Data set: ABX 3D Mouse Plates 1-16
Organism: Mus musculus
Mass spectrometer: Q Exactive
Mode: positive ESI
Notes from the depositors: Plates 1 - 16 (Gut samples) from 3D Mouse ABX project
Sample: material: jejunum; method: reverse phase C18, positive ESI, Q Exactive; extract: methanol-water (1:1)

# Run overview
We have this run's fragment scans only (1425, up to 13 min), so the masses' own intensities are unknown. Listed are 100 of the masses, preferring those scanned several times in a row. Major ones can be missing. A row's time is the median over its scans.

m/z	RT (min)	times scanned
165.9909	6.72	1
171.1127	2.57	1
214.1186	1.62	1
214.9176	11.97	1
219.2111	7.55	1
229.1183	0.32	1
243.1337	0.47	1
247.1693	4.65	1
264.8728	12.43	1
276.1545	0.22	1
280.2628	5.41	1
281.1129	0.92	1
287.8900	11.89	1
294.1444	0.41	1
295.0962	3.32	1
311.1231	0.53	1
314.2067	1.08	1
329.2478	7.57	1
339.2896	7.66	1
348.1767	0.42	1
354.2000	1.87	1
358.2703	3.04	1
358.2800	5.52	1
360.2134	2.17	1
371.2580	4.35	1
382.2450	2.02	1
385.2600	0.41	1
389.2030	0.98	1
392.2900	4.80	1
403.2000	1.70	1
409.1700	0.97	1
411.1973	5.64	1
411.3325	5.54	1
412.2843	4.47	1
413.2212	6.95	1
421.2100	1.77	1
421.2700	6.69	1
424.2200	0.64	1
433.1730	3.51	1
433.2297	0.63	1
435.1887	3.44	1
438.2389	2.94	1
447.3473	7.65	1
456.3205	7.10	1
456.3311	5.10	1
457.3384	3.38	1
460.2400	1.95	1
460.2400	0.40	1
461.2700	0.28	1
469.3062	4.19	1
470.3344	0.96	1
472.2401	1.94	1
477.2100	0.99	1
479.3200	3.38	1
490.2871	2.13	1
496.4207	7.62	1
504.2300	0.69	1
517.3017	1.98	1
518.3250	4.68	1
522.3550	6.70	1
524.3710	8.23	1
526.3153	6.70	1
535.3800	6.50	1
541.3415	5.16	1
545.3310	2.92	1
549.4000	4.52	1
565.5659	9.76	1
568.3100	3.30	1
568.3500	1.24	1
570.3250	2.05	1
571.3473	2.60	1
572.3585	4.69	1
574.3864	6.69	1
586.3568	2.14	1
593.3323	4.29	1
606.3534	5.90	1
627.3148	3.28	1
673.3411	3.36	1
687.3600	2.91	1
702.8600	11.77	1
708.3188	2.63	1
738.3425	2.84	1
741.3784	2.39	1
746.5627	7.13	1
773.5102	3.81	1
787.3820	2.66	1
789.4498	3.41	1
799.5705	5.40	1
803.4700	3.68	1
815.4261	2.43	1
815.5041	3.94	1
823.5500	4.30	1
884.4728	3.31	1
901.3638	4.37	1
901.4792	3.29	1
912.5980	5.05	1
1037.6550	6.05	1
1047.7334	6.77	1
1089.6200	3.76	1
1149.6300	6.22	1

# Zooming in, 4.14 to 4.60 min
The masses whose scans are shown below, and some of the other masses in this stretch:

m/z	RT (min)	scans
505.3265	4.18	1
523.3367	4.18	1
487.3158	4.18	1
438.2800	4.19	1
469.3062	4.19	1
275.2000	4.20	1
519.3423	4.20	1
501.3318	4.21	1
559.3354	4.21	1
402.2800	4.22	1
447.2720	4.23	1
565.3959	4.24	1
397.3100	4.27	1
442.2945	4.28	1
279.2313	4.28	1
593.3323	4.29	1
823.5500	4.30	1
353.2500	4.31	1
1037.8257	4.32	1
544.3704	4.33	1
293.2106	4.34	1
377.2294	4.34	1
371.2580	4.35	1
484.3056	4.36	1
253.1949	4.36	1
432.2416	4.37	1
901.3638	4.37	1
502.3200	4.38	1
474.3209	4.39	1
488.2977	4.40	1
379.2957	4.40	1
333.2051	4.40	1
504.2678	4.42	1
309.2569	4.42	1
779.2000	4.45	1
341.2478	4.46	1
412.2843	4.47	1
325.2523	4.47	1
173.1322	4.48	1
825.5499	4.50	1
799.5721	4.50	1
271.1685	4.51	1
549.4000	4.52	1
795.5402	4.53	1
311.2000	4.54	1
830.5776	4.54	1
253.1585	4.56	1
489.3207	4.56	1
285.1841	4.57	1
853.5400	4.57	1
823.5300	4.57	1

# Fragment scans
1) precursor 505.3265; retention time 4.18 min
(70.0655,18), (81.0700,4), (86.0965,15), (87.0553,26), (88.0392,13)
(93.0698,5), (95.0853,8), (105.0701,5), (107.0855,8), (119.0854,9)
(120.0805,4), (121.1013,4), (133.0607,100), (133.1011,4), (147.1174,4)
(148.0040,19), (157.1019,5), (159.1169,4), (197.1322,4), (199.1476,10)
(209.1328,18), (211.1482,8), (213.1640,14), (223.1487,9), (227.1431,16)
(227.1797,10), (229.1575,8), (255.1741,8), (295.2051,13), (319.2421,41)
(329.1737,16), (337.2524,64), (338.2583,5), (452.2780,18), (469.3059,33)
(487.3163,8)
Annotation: Peaks explained: 469.3059 C28H41N2O4+, 337.2524 C24H33O+, 133.0607 C4H9N2O3+, 87.0553 C3H7N2O+. Composition C28H45N2O6+; not identified further. Estimated probability 1.00. Class: Steroids and steroid derivatives.

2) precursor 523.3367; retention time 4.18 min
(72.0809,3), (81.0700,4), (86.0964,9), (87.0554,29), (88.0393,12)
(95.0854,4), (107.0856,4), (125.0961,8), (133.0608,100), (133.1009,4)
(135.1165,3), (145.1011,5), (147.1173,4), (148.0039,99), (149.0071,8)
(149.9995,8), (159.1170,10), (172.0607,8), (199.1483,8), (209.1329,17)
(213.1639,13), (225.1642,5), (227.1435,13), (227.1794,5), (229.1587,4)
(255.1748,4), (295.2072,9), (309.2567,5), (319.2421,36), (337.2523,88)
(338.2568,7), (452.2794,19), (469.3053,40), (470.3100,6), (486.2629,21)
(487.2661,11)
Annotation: Mass differences fit 3 H2O to 469.3053. Assigned ions: 469.3053 C28H41N2O4+, 133.0608 C4H9N2O3+, 87.0554 C3H7N2O+. Likely Asn-CA, CC(CCC(=O)NC(CC(N)=O)C(=O)O)C1CCC2C3C(O)CC4CC(O)CCC4(C)C3CC(O)C12C or a close isomer (C28H46N2O7, [M+H]+). Estimated probability 0.85. Class: Steroids and steroid derivatives.
Structure candidates for C28H46N2O7 [M+H]+, most likely first: Asn-CA, CC(CCC(=O)NC(CC(N)=O)C(=O)O)C1CCC2C3C(O)CC4CC(O)CCC4(C)C3CC(O)C12C (24%); other (76%)

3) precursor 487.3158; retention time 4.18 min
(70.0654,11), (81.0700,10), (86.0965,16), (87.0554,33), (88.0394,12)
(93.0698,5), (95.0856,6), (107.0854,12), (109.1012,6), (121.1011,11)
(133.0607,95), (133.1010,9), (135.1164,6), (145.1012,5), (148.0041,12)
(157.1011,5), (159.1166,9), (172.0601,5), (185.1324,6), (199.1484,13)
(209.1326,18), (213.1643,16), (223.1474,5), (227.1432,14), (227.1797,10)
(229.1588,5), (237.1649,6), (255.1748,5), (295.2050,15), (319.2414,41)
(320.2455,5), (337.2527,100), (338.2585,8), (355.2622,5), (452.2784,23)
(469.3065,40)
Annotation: Comes out with scan 2, and the two masses fit one molecule, C28H46N2O7, as [M+H]+ there and [M+H-2H2O]+ here. The ion is then C28H43N2O5+.

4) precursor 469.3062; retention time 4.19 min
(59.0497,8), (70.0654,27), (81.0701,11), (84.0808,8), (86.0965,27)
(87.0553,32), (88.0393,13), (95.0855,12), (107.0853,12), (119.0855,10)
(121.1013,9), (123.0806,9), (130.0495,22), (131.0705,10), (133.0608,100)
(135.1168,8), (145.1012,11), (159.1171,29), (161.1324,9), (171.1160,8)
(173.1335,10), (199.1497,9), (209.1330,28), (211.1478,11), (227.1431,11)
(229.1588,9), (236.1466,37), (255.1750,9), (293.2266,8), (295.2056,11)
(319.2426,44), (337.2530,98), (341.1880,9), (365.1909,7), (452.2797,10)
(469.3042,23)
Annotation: Peaks explained: 337.2530 C24H33O+, 133.0608 C4H9N2O3+. Composition C28H41N2O4+; not identified further. Estimated probability 1.00. Class: Steroids and steroid derivatives.

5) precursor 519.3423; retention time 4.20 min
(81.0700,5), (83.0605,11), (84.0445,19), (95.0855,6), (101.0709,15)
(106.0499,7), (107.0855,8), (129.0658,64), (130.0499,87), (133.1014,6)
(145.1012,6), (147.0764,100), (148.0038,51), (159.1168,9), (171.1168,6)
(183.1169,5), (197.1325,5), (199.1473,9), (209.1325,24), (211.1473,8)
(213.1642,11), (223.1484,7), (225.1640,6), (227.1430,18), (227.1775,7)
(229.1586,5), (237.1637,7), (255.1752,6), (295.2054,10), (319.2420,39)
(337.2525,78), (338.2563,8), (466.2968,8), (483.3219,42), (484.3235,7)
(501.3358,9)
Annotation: Assigned ions: 337.2525 C24H33O+, 147.0764 C5H11N2O3+, 130.0499 C5H8NO3+. Composition C29H47N2O6+; not identified further. Estimated probability 0.99. Class: Steroids and steroid derivatives.

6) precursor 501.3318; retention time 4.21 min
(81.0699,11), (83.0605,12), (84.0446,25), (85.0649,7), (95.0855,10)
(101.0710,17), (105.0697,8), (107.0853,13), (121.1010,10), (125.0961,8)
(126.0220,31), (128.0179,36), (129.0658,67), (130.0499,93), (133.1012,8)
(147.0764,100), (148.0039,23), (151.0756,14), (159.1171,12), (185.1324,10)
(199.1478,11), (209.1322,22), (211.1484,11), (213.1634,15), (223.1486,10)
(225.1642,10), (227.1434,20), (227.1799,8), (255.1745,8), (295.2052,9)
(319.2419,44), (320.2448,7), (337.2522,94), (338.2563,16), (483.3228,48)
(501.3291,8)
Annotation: Assigned ions: 337.2522 C24H33O+, 147.0764 C5H11N2O3+, 130.0499 C5H8NO3+, 129.0658 C5H9N2O2+. Composition C29H45N2O5+; not identified further. Estimated probability 0.98. Class: Steroids and steroid derivatives.

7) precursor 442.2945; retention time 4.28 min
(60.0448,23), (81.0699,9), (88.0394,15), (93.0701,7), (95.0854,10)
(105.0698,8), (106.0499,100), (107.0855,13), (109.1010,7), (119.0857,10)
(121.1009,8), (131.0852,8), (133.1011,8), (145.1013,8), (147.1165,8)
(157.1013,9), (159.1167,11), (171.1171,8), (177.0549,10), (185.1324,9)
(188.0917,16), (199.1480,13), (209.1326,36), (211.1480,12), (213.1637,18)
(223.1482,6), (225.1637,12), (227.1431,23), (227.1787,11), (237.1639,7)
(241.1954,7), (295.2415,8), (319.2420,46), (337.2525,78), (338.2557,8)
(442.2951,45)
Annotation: Assigned product ions: 337.2525 C24H33O+, 319.2420 C24H31+, 209.1326 C16H17+, 106.0499 C3H8NO3+. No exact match. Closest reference: Ser-DCA, CC(CCC(=O)NC(CO)C(=O)O)C1CCC2C3CCC4CC(O)CCC4(C)C3CC(O)C12C ([M+H-2H2O]+ 444.3108), shifted by -2.0157 (-H2). 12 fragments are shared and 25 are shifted. Ion formula C27H40NO4+. The scaffold is a hypothesis.

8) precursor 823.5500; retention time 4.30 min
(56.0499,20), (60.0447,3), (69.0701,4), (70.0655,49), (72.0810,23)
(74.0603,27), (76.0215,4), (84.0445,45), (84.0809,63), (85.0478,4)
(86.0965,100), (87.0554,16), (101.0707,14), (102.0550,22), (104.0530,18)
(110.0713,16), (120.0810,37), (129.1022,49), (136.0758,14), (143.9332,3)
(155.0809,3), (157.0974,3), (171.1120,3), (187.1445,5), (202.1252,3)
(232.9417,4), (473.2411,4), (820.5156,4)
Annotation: Low-mass fragments fit 120.0810 C8H10N+, 86.0965 C5H12N+, 84.0809 C5H10N+, 84.0445 C4H6NO+, 70.0655 C4H8N+. No formula scored well. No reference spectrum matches.

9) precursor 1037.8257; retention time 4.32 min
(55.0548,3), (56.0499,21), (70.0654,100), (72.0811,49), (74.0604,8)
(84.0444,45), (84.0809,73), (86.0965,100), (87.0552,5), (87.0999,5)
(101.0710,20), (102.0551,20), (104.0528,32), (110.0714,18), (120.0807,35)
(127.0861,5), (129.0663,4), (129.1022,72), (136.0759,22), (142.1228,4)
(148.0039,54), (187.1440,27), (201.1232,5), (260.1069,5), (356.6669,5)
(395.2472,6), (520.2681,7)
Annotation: Low-mass fragments fit 86.0965 C5H12N+, 84.0809 C5H10N+, 84.0444 C4H6NO+, 72.0811 C4H10N+, 70.0654 C4H8N+. No formula scored well. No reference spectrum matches.

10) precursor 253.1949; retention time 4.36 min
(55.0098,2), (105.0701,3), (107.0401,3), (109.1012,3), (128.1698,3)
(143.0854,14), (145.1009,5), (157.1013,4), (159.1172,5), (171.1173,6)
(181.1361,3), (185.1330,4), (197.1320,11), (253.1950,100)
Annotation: Peaks explained: 197.1320 C15H17+, 143.0854 C11H11+. Composition C19H25+; not identified further. Estimated probability 1.00.

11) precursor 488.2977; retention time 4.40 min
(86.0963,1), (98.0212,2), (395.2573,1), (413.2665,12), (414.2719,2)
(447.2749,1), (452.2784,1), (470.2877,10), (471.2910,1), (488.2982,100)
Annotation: Neutral losses: H2O (water) to 470.2877, C2H5NO2 (glycine) to 413.2665. [M+Na]+, C26H43NO6, CC(CCC(=O)NCC(=O)O)C1CCC2C3C(O)CC4CC(O)CCC4(C)C3CC(O)C12C, glycocholic acid [level 2]. Belongs to Steroids and steroid derivatives.

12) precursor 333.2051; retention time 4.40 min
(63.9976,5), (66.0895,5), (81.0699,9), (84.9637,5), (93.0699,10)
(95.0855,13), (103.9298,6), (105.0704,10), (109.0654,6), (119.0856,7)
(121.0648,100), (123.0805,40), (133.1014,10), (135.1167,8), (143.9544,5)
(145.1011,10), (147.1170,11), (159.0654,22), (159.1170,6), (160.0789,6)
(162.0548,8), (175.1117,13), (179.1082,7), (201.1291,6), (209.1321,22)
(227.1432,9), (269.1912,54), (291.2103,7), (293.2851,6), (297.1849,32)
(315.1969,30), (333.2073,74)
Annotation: Assigned product ions: 297.1849 C20H25O2+, 269.1912 C19H25O+, 123.0805 C8H11O+, 121.0648 C8H9O+. Composition C20H29O4+; not identified further. Estimated probability 1.00. Class: Steroids and steroid derivatives.

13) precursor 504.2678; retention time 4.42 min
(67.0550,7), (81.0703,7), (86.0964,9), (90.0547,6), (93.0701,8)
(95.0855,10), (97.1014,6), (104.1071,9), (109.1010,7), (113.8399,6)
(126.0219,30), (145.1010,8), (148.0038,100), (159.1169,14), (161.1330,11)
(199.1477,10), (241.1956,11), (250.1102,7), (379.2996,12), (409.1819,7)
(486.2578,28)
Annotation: Mass differences fit H2O to 486.2578. Low-mass fragments fit 161.1330 C12H17+, 159.1169 C12H15+, 104.1071 C5H14NO+, 95.0855 C7H11+, 86.0964 C5H12N+. No formula scored well. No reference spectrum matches.

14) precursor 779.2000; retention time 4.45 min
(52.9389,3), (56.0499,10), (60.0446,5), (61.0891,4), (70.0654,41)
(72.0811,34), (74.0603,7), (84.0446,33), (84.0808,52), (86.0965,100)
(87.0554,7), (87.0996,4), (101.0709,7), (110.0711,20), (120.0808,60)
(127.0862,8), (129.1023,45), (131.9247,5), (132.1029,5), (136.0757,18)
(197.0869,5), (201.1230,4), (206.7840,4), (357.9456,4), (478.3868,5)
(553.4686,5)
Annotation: Low-mass fragments fit 120.0808 C8H10N+, 86.0965 C5H12N+, 84.0808 C5H10N+, 72.0811 C4H10N+, 70.0654 C4H8N+. No formula scored well. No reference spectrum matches.

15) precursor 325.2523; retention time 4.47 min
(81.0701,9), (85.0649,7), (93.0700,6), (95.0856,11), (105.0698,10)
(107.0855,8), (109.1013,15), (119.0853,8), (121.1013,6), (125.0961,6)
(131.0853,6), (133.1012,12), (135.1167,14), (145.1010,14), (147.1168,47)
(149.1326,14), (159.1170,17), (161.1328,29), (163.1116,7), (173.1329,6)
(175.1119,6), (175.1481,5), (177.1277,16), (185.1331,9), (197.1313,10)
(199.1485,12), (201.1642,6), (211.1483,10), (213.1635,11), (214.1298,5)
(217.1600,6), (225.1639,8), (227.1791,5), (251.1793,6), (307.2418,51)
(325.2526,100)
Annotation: Peaks explained: 307.2418 C23H31+, 161.1328 C12H17+, 159.1170 C12H15+, 147.1168 C11H15+. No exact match. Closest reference: pregnenolone, CC(=O)C1CCC2C3CC=C4CC(O)CCC4(C)C3CCC12C ([M+H-H2O]+ 299.2369), shifted by +26.0157 (+C2H2). (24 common, 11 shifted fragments) Ion formula C23H33O+. Suggests C2H2 more (two carbons and a double bond). The link is tentative.

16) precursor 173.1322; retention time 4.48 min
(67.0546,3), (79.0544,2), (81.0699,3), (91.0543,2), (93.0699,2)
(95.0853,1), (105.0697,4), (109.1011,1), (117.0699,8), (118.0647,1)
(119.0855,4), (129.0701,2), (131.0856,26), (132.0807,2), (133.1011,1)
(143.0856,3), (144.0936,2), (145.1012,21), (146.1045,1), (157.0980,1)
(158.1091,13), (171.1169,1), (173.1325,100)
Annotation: Assigned ions: 145.1012 C11H13+, 143.0856 C11H11+, 131.0856 C10H11+, 119.0855 C9H11+, 117.0699 C9H9+, 105.0697 C8H9+. Composition C13H17+; not identified further. Estimated probability 1.00.

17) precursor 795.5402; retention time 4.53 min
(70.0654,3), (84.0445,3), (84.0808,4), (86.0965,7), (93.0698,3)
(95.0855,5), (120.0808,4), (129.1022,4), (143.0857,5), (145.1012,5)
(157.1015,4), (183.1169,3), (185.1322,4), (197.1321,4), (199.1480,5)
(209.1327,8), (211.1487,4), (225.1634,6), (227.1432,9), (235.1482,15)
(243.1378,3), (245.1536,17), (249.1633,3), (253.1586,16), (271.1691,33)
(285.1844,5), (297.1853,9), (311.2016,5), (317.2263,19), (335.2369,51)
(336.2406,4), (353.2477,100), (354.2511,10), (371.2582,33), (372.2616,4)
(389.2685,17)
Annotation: Composition C48H75O9+; not identified further. This ion alone may not settle the call. Estimated probability 0.95.

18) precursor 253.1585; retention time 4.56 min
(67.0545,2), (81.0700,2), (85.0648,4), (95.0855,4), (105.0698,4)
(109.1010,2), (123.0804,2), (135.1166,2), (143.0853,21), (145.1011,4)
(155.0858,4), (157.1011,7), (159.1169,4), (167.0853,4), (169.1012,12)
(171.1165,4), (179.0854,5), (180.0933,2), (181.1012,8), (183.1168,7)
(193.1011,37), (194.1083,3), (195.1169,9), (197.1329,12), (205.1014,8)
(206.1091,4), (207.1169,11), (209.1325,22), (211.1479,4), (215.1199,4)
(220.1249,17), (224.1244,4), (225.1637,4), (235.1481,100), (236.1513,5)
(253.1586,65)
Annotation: Fragments: 235.1481 C18H19+, 193.1011 C15H13+. Composition C18H21O+; not identified further. Estimated probability 0.99.

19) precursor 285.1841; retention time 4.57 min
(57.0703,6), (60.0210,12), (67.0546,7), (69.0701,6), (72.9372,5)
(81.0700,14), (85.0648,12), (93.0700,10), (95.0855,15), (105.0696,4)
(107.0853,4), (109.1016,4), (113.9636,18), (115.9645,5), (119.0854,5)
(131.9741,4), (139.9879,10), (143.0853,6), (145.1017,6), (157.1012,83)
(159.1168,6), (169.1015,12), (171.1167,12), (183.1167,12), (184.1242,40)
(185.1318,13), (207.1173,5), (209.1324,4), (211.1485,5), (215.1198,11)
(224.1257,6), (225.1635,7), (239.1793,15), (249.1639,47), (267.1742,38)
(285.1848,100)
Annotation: Peaks explained: 267.1742 C19H23O+, 249.1639 C19H21+, 239.1793 C18H23+, 157.1012 C12H13+, 95.0855 C7H11+, 81.0700 C6H9+. Composition C19H25O2+; not identified further. Estimated probability 0.99.

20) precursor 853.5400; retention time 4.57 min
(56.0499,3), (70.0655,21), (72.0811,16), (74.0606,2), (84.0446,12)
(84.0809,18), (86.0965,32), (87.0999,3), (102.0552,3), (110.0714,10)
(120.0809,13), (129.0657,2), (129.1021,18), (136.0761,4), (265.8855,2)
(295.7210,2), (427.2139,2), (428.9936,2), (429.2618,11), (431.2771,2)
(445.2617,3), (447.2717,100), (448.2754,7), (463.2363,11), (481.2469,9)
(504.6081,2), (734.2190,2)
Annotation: Low-mass fragments fit 120.0809 C8H10N+, 86.0965 C5H12N+, 84.0809 C5H10N+, 72.0811 C4H10N+, 70.0655 C4H8N+. No formula scored well. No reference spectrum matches.

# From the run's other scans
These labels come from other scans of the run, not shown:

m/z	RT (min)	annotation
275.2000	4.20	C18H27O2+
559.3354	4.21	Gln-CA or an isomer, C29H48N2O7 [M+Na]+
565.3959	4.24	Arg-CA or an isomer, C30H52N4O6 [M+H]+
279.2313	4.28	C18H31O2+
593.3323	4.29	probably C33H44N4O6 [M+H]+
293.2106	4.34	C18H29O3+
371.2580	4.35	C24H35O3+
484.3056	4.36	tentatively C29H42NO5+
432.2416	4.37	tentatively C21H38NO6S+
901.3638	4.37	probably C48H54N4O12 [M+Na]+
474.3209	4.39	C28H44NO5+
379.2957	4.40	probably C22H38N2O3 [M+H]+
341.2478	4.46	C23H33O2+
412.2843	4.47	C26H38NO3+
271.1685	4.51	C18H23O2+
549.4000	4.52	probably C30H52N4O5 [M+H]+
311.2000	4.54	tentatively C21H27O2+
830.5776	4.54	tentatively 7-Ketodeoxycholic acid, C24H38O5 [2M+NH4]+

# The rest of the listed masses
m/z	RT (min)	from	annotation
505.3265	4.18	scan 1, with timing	probably [M+H-H2O]+ of the molecule that gives 523.3367 (likely Asn-CA or an isomer)
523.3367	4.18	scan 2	likely Asn-CA or an isomer, C28H46N2O7 [M+H]+
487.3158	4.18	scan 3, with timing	probably [M+H-2H2O]+ of the molecule that gives 523.3367 (likely Asn-CA or an isomer)
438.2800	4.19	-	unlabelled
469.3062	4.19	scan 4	C28H41N2O4+
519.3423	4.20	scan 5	C29H47N2O6+
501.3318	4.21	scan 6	C29H45N2O5+
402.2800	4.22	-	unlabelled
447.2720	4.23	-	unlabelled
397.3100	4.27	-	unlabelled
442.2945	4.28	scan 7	C27H40NO4+
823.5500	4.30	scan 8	unlabelled
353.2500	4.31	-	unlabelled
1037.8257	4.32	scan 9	unlabelled
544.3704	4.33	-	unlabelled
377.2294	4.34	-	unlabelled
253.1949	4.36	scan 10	C19H25+
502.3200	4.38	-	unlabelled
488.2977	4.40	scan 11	putatively glycocholic acid, C26H43NO6 [M+Na]+
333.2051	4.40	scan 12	C20H29O4+
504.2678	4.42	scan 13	unlabelled
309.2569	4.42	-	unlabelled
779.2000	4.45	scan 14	unlabelled
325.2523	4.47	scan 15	C23H33O+
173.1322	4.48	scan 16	C13H17+
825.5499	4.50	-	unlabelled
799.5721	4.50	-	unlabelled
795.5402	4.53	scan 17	probably C48H75O9+
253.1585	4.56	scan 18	C18H21O+
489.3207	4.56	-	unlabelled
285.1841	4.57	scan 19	C19H25O2+
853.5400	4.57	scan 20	unlabelled
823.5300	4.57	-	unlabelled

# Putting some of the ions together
- At 4.18 min, 3 masses probably come from one molecule, likely Asn-CA or an isomer (C28H46N2O7): 523.3367 [M+H]+, 505.3265 [M+H-H2O]+ and 487.3158 [M+H-2H2O]+.